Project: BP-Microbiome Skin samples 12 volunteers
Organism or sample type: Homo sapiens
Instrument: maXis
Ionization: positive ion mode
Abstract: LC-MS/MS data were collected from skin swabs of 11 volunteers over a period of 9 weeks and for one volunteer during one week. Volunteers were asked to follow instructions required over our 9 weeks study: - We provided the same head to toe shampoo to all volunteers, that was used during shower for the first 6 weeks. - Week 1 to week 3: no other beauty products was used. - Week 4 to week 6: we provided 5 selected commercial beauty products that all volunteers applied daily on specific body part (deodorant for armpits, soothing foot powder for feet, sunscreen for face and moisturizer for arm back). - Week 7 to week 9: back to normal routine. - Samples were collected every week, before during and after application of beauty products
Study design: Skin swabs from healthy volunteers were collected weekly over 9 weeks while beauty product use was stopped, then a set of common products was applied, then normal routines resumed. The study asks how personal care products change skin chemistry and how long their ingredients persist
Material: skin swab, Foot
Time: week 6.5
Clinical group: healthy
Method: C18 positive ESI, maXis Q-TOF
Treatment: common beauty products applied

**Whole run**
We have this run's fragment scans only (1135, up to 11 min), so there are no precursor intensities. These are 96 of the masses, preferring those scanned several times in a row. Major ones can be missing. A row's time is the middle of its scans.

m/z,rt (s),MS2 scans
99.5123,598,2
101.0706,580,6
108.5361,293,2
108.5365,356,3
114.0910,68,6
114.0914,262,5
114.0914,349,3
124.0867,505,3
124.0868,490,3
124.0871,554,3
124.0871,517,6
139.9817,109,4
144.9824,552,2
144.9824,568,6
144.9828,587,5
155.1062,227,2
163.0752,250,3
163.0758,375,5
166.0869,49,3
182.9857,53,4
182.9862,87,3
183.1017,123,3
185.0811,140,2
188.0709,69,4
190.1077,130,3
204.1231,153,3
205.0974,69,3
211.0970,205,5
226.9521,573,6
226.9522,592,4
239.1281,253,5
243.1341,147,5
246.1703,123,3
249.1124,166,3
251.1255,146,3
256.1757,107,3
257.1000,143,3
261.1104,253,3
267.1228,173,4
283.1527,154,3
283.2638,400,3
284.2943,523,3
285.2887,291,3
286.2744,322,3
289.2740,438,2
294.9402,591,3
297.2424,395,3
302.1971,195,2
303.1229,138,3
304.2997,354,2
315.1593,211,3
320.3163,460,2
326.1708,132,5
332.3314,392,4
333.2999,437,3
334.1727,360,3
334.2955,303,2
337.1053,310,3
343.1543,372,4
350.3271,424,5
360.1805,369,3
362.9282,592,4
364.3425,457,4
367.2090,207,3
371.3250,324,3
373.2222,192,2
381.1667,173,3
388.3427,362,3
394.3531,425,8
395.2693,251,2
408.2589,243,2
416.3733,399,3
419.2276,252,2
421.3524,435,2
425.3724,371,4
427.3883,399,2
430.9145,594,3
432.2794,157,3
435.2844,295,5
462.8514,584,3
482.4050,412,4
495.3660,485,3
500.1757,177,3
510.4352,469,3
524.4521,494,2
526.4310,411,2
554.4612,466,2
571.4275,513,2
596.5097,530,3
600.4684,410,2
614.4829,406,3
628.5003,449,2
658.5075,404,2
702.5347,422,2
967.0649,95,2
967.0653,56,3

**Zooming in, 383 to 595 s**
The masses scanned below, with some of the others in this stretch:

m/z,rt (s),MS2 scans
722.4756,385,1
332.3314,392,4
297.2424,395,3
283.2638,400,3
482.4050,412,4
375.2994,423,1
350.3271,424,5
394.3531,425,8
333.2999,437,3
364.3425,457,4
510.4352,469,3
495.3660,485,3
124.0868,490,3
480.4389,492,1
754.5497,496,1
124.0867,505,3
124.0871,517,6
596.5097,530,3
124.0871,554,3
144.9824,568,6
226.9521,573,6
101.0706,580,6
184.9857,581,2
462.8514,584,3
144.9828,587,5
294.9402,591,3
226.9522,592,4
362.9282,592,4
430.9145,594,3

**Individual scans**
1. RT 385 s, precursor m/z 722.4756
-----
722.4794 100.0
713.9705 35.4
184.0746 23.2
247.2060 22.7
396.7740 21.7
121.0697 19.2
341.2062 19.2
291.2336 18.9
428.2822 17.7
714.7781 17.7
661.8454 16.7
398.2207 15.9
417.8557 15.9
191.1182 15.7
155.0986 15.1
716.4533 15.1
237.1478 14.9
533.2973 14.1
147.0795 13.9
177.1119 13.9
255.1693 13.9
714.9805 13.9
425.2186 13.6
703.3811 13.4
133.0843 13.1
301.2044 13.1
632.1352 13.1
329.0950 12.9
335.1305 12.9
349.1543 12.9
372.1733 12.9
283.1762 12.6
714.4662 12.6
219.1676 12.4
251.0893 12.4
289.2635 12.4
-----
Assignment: Fragments are those of a phosphatidylcholine. Mass fits PC 32:6, C40H68NO8P, as [M+H]+.
Peak assignments: 147.0795 C10H11O+; 237.1478 C14H21O3+; 247.2060 C17H27O+; 251.0893 C13H15O5+; 291.2336 C19H31O2+; 341.2062 C15H34O6P+; 349.1543 C19H26O4P+; 428.2822 C26H38NO4+; 722.4794 C40H69NO8P+ precursor

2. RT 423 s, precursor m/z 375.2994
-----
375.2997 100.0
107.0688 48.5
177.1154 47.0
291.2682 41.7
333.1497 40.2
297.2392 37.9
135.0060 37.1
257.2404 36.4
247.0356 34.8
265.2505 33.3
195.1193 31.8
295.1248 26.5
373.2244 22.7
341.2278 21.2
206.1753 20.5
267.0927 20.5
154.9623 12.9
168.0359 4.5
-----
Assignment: Tentative composition C21H40N2NaO2+. Another ion of the same compound would help confirm this. Much of the strong signal is not assigned to this ion.

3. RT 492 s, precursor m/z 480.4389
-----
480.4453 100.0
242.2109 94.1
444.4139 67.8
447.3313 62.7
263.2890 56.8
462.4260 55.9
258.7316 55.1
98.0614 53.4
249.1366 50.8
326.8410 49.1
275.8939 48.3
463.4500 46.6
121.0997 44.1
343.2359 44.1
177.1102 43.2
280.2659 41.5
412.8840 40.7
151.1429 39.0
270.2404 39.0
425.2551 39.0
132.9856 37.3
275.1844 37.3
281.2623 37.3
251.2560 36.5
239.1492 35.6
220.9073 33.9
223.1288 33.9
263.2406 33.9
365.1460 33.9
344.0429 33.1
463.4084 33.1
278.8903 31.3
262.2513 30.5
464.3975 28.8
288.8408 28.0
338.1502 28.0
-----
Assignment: Precursor loses H2O to 462.4260. No confident formula. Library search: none.

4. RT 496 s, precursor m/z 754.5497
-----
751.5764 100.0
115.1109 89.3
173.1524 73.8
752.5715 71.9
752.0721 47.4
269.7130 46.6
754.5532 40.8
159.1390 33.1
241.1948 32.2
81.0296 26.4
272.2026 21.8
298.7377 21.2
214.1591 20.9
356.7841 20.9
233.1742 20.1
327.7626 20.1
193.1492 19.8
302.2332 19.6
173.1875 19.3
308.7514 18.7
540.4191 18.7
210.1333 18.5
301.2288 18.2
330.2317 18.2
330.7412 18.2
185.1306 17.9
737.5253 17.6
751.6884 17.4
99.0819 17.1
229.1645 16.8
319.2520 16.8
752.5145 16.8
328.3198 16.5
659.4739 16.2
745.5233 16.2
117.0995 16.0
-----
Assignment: Precursor loses NH3 to 737.5253. Small ions: 159.1390 C9H19O2+. No confident formula. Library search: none.

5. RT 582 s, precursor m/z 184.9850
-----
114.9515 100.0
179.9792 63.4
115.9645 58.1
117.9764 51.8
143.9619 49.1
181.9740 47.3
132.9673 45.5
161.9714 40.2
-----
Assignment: Reads as inorganic or metal-containing ion. Confidence 0.80.

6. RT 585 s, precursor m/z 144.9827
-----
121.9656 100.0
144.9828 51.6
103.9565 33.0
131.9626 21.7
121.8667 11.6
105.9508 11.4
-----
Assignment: Tentative composition C5H2N2NaS+. A better scan would help confirm this. Much of the strong signal is not assigned to this ion.

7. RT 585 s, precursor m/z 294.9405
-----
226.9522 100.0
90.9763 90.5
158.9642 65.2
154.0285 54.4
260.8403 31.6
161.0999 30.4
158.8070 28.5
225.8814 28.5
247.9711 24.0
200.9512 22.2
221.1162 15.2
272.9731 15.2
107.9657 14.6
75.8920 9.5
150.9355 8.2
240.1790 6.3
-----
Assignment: Reads as salt cluster ion. A better scan would help confirm this. Confidence 0.78.

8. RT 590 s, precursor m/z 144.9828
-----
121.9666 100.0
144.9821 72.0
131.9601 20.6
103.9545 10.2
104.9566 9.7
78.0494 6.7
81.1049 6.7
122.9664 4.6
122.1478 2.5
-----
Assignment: Reads as inorganic or metal-containing ion. Confidence 0.80.

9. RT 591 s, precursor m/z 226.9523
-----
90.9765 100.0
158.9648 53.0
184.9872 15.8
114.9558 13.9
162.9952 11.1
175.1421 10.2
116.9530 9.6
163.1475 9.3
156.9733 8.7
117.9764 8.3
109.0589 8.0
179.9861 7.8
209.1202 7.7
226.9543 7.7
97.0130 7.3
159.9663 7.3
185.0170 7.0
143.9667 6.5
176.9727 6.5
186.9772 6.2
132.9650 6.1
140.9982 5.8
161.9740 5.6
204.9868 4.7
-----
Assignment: Reads as salt cluster ion. Confidence 0.80.

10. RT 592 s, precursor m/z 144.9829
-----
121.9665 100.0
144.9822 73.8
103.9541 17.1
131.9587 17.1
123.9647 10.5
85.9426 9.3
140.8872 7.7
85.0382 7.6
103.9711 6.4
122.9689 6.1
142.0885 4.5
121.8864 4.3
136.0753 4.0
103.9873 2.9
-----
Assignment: Tentative composition C5H2N2NaS+. A better scan would help confirm this. Much of the strong signal is not assigned to this ion.

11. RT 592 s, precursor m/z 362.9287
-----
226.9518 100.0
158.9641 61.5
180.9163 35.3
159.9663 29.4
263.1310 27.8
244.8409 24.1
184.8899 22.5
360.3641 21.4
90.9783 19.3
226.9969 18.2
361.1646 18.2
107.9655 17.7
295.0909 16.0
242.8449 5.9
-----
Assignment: Reads as salt cluster ion. A better scan would help confirm this. Confidence 0.78.

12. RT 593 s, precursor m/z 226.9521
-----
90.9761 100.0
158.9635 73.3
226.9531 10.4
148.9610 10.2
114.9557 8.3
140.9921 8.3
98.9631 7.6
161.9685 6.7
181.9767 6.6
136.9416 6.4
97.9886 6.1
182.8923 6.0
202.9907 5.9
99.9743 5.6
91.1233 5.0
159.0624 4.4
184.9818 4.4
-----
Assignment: Reads as salt cluster ion. Confidence 0.80.

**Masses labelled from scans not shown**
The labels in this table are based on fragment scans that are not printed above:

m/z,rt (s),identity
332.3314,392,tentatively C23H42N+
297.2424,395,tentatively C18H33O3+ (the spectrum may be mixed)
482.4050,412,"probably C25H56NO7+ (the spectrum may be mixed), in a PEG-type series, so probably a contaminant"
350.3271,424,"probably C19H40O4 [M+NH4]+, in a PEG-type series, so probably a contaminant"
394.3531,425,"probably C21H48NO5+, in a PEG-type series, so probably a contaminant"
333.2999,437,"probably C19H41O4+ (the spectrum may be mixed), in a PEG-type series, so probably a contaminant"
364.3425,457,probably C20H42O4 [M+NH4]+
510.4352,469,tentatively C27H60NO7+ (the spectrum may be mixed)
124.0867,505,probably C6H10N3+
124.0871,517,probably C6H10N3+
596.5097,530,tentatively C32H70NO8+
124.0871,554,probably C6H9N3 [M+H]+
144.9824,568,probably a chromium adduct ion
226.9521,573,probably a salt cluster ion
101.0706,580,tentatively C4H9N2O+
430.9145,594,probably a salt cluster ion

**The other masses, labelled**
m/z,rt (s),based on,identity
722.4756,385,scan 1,"PC 32:6, C40H68NO8P [M+H]+"
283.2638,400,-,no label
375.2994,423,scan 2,tentatively C21H40N2NaO2+ (the spectrum may be mixed)
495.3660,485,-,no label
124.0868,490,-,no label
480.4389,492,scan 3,no label
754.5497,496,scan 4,no label
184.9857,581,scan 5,probably an inorganic or metal-containing ion
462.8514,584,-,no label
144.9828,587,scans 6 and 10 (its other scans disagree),tentatively C5H2N2NaS+ (the spectrum may be mixed)
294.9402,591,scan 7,probably a salt cluster ion
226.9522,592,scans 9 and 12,probably a salt cluster ion
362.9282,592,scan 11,probably a salt cluster ion